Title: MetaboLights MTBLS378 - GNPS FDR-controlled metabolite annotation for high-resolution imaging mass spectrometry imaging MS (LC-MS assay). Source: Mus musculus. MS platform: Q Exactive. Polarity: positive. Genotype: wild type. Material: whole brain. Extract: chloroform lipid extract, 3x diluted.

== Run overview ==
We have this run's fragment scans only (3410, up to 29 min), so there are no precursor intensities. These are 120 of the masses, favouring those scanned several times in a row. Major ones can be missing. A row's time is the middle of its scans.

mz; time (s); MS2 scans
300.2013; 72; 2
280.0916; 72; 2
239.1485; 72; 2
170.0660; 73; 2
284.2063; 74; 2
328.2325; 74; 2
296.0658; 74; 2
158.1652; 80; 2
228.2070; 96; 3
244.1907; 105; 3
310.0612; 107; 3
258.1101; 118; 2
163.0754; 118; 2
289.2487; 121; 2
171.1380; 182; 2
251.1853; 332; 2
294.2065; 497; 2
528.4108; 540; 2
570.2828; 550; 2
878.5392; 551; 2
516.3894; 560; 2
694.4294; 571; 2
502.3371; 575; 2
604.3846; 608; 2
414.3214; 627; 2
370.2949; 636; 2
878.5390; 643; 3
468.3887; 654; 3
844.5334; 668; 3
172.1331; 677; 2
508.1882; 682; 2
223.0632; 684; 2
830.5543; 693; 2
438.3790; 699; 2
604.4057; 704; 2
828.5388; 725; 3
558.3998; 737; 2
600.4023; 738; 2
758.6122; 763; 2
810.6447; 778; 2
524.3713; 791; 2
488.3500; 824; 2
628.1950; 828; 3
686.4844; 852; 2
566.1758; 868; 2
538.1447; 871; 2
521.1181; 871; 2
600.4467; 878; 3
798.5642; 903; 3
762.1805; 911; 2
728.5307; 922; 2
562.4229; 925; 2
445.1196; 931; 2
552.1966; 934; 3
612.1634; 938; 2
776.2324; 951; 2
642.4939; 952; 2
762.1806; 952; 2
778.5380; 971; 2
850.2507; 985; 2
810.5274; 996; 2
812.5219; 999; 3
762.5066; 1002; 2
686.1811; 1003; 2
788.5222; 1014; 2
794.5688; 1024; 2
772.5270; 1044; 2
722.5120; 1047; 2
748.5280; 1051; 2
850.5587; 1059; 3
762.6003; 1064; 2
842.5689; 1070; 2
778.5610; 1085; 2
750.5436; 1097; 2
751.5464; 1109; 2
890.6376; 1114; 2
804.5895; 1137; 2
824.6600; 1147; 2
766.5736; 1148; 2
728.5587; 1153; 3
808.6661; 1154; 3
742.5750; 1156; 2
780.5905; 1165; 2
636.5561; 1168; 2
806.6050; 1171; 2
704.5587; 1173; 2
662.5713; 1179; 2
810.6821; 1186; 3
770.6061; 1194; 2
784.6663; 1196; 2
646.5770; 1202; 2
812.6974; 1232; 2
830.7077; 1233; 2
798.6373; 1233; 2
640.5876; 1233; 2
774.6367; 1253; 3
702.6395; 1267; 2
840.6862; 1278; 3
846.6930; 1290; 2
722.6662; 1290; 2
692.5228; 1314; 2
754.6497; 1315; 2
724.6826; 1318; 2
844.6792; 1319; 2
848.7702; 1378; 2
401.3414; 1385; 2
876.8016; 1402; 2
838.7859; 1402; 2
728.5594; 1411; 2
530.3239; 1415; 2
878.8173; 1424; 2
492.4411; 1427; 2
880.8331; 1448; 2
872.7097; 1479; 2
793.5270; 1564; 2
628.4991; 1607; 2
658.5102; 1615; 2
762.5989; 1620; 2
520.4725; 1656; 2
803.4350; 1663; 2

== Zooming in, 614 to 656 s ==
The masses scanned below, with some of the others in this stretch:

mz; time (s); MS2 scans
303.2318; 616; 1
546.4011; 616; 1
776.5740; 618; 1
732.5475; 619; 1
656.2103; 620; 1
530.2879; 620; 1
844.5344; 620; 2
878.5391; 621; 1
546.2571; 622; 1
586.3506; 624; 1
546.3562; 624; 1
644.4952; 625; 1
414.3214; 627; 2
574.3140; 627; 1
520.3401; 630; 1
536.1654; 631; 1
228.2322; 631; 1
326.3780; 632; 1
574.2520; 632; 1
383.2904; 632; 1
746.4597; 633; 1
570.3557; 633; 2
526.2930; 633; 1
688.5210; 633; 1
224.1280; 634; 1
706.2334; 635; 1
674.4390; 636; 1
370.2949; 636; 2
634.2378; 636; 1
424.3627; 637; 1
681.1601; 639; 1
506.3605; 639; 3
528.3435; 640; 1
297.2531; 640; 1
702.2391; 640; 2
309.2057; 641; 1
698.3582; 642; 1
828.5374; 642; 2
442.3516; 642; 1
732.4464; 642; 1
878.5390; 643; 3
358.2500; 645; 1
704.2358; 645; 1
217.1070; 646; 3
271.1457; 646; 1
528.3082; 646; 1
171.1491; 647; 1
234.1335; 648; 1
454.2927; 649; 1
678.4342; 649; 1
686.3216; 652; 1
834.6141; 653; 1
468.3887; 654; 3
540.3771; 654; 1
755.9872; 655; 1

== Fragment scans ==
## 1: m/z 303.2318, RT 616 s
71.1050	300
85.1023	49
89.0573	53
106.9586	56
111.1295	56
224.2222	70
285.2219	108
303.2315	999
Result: Tentative composition C20H31O2+.

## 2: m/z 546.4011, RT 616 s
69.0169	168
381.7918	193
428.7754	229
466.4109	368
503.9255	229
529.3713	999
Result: Tentative composition C29H56NO8+. This scan alone may not settle the call.

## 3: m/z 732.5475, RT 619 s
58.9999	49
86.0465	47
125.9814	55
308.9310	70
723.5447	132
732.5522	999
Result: Composition C36H78NO13+; not identified further. This scan alone may not settle the call.

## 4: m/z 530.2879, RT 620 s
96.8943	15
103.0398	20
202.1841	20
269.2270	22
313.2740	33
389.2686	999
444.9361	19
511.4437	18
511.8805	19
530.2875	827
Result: Composition C26H45NO8P+; not identified further. Class: Glycerophospholipids.
Peaks: 389.2686 C24H37O4+; 530.2875 precursor

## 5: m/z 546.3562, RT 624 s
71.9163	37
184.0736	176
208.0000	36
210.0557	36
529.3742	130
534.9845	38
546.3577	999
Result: Likely formula C28H52NO7P ([M+H]+, ion C28H53NO7P+). Class: Glycerophospholipids.
Peaks: 184.0736 C5H15NO4P+; 208.0000 C5H7NO6P+; 210.0557 C13H8NO2+; 546.3577 precursor

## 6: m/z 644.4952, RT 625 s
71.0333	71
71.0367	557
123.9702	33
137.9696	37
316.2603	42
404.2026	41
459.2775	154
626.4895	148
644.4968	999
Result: Tentative composition C32H70NO11+. Class: Organooxygen compounds. This scan alone may not settle the call.
Peaks: 459.2775 C20H43O11+; 626.4895 C32H68NO10+ (loss of H2O); 644.4968 precursor

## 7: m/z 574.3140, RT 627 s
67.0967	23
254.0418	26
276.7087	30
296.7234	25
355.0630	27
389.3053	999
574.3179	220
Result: Tentative composition C28H49NO9P+.
Peaks: 389.3053 C25H41O3+; 574.3179 precursor

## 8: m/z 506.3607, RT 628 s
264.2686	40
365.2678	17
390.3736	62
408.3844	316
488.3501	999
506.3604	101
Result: Likely formula C26H52NO6P ([M+H]+, ion C26H53NO6P+). Class: Sphingolipids.
Peaks: 264.2686 C18H34N+; 408.3844 C26H50NO2+ (loss of H3PO4); 488.3501 C26H51NO5P+ (loss of H2O); 506.3604 precursor

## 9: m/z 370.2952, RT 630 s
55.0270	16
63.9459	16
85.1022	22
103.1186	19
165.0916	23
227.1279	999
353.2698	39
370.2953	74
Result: Composition C21H40NO4+; not identified further.
Peaks: 227.1279 C12H19O4+; 370.2953 precursor

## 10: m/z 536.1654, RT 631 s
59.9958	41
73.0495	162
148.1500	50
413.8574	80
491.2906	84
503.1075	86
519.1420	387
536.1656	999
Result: Likely siloxane background ion. This scan alone may not settle the call.

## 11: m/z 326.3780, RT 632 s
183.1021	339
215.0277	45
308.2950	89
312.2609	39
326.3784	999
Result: Tentative composition C22H48N+.

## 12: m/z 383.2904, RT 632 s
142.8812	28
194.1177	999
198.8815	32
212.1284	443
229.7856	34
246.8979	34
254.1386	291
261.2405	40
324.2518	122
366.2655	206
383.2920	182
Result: Composition C21H39N2O4+; not identified further.
Peaks: 194.1177 C11H16NO2+; 212.1284 C11H18NO3+; 254.1386 C13H20NO4+; 324.2518 C19H34NO3+ (loss of C2H5NO); 366.2655 C21H36NO4+ (loss of NH3); 383.2920 precursor

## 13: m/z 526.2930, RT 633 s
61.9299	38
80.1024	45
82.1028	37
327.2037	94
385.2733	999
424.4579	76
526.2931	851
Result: LPE 22:6, C27H44NO7P, [M+H]+; lysophosphatidylethanolamine by its class-specific fragments.
Peaks: 385.2733 C25H37O3+; 526.2931 precursor

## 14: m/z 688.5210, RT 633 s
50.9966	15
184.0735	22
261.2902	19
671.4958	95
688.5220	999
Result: Tentatively CCCCCCCCCCCCOCCOCCOCCOCCOCCOCCOCCOCCOCCOCCOCCO or a related isomer (C34H70O12, [M+NH4]+). This scan alone may not settle the call.
Peaks: 671.4958 C34H71O12+ (loss of NH3); 688.5220 precursor

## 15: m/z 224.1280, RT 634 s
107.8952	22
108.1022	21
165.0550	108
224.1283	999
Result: Tentative composition C12H18NO3+.
Peaks: 165.0550 C9H9O3+ (loss of C3H9N); 224.1283 precursor

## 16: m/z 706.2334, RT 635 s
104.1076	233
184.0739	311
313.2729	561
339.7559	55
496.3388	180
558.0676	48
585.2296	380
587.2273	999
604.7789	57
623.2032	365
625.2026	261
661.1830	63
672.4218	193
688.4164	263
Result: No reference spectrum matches. Formula candidates: C33H40NO16+ 0.41. Fragments with one fitting formula: 104.1076 C5H14NO+.

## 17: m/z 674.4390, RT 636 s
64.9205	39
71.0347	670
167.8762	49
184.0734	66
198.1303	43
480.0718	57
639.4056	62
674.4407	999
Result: Tentative composition C35H65NO9P+. This scan alone may not settle the call.

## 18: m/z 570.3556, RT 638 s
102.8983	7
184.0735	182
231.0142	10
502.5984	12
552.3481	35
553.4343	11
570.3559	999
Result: Probably LPC 22:5, C30H52NO7P, as [M+H]+. This scan alone may not settle the call.
Peaks: 184.0735 C5H15NO4P+; 552.3481 C30H51NO6P+ (loss of H2O); 570.3559 precursor

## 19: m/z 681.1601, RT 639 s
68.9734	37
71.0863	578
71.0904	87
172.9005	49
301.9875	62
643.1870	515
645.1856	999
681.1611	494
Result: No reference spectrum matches. No confident formula. Losses from the precursor: HCl to 645.1856. Fragments with one fitting formula: 71.0863 C5H11+.

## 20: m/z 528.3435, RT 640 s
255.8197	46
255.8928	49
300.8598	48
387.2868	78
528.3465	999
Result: Tentative composition C26H52NNaO6P+. Another ion of the same compound would help confirm this.

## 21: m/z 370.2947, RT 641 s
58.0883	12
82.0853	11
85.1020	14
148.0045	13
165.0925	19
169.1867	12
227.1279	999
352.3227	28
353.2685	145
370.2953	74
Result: Tentative composition C21H40NO4+.
Peaks: 227.1279 C12H19O4+; 353.2685 C21H37O4+ (loss of NH3); 370.2953 precursor

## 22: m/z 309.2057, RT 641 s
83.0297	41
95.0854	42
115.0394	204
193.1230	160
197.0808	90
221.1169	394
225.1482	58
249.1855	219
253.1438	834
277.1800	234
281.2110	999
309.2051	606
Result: Tentative composition C18H29O4+. The call may need more than this one scan.
Peaks: 95.0854 C7H11+; 115.0394 C5H7O3+; 193.1230 C12H17O2+; 197.0808 C10H13O4+; 221.1169 C13H17O3+ (loss of C5H12O); 225.1482 C13H21O3+ (loss of C5H8O); 249.1855 C16H25O2+ (loss of C2H4O2); 253.1438 C14H21O4+ (loss of C4H8); 277.1800 C17H25O3+ (loss of CH4O); 281.2110 C17H29O3+ (loss of CO); 309.2051 precursor

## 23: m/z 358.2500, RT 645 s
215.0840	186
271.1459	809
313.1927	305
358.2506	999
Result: Tentative composition C21H32N3O2+.
Peaks: 271.1459 C16H19N2O2+ (loss of C5H13N); 313.1927 C19H25N2O2+ (loss of C2H7N); 358.2506 precursor

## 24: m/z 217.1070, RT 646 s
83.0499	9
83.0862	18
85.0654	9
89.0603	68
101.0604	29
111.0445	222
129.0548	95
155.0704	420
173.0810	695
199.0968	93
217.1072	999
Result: Composition C10H17O5+; not identified further.
Peaks: 89.0603 C4H9O2+; 101.0604 C5H9O2+; 111.0445 C6H7O2+; 129.0548 C6H9O3+ (loss of C4H8O2); 155.0704 C8H11O3+ (loss of C2H6O2); 173.0810 C8H13O4+ (loss of C2H4O); 199.0968 C10H15O4+ (loss of H2O); 217.1072 precursor

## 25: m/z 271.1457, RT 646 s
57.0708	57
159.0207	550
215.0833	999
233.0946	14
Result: Likely formula C14H23O3P ([M+H]+, ion C14H24O3P+). Class: Benzene and substituted derivatives.
Possible structures for C14H23O3P [M+H]+ (probability): (2,4-ditert-butylphenyl) dihydrogen phosphite, CC(C)(C)c1ccc(OP(O)O)c(C(C)(C)C)c1 (0.19); other (0.81)
Peaks: 57.0708 C4H9+; 159.0207 C6H8O3P+; 215.0833 C10H16O3P+ (loss of C4H8)

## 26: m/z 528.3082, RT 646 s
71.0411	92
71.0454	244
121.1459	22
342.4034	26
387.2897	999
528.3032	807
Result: LPE 22:5, C27H46NO7P, [M+H]+; lysophosphatidylethanolamine by its class-specific fragments.
Peaks: 387.2897 C25H39O3+; 528.3032 precursor

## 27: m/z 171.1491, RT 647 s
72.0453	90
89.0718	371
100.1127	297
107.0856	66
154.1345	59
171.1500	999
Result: Likely formula C9H18N2O ([M+H]+, ion C9H19N2O+).
Possible structures for C9H18N2O [M+H]+ (probability): 1-(3-cyclopropylpropyl)-3-ethylurea, CCNC(=O)NCCCC1CC1 (0.07); 3-Cyclohexyl-1,1-dimethylurea, CN(C)C(=O)NC1CCCCC1 (0.03); 2-amino-N-cyclohexylpropanamide, CC(N)C(=O)NC1CCCCC1 (0.03); other (0.87)
Peaks: 72.0453 C3H6NO+ (loss of C6H13N); 89.0718 C3H9N2O+ (loss of C6H10); 100.1127 C6H14N+ (loss of C3H5NO); 107.0856 C8H11+; 171.1500 precursor

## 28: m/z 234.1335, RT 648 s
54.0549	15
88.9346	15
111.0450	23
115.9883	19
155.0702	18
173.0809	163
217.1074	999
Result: [M+NH4]+ of C10H16O5: Lactone G (AA-DEG), O=C1CCCCC(=O)OCCOCCO1, or an isomer much like it.
Possible structures for C10H16O5 [M+NH4]+ (probability): Lactone G (AA-DEG), O=C1CCCCC(=O)OCCOCCO1 (0.46); other (0.54)
Peaks: 173.0809 C8H13O4+ (loss of C2H7NO); 217.1074 C10H17O5+ (loss of NH3)

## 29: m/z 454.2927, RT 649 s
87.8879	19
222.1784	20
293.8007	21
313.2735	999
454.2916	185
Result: Composition C21H45NO7P+; not identified further.
Peaks: 313.2735 C19H37O3+; 454.2916 precursor

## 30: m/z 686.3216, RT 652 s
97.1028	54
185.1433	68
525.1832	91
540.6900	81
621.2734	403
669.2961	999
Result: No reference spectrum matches. Formula candidates: C42H44N3O6+ 0.28. Losses from the precursor: NH3 to 669.2961. Fragments with one fitting formula: 97.1028 C7H13+.

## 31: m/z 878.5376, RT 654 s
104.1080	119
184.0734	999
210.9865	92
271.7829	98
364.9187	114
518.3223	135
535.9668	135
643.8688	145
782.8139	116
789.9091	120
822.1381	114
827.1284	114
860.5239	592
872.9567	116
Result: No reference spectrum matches. No confident formula. Losses from the precursor: H2O to 860.5239. Fragments with one fitting formula: 104.1080 C5H14NO+.

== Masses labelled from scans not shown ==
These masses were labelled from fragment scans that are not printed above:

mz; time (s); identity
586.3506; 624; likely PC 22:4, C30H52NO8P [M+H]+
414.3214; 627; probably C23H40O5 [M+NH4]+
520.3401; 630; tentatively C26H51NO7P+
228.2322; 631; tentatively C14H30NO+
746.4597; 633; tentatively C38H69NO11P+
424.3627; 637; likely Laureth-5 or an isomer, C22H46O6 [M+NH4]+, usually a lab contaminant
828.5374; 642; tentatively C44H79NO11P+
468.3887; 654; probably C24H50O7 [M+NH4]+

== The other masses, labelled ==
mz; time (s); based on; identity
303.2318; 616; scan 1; tentatively C20H31O2+
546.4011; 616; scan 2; tentatively C29H56NO8+
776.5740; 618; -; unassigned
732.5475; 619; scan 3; probably C36H78NO13+
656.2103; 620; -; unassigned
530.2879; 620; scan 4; C26H45NO8P+
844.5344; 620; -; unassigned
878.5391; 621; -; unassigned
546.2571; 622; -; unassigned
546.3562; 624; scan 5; probably C28H52NO7P [M+H]+
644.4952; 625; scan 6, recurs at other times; tentatively C32H70NO11+ (perhaps background, or a peak's tail)
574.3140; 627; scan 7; tentatively C28H49NO9P+
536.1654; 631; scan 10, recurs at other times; probably a siloxane background ion (perhaps background, or a peak's tail)
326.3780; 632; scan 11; tentatively C22H48N+
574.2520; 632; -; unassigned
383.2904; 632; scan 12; C21H39N2O4+
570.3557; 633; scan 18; likely LPC 22:5, C30H52NO7P [M+H]+
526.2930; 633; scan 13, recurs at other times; LPE 22:6, C27H44NO7P [M+H]+ (perhaps background, or a peak's tail)
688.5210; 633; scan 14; tentatively CCCCCCCCCCCCOCCOCCOCCOCCOCCOCCOCCOCCOCCOCCOCCO or an isomer, C34H70O12 [M+NH4]+, usually a lab contaminant
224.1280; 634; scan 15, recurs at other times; tentatively C12H18NO3+ (perhaps background, or a peak's tail)
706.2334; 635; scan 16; unassigned
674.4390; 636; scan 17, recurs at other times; tentatively C35H65NO9P+ (perhaps background, or a peak's tail)
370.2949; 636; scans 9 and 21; C21H40NO4+
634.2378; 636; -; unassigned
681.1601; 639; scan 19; unassigned
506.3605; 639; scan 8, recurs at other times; probably C26H52NO6P [M+H]+ (perhaps background, or a peak's tail)
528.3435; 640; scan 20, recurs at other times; tentatively C26H52NNaO6P+ (perhaps background, or a peak's tail)
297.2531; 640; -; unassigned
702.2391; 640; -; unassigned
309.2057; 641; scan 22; tentatively C18H29O4+
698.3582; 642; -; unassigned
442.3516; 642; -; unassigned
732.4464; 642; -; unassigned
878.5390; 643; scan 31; unassigned
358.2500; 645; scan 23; tentatively C21H32N3O2+
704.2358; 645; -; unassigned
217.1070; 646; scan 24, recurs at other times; C10H17O5+ (perhaps background, or a peak's tail)
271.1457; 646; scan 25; probably C14H23O3P [M+H]+
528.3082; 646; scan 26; LPE 22:5, C27H46NO7P [M+H]+
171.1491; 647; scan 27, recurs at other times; probably C9H18N2O [M+H]+ (perhaps background, or a peak's tail)
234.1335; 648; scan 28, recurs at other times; Lactone G (AA-DEG) or an isomer, C10H16O5 [M+NH4]+, usually a lab contaminant (perhaps background, or a peak's tail)
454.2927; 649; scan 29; C21H45NO7P+
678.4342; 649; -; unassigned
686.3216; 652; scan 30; unassigned
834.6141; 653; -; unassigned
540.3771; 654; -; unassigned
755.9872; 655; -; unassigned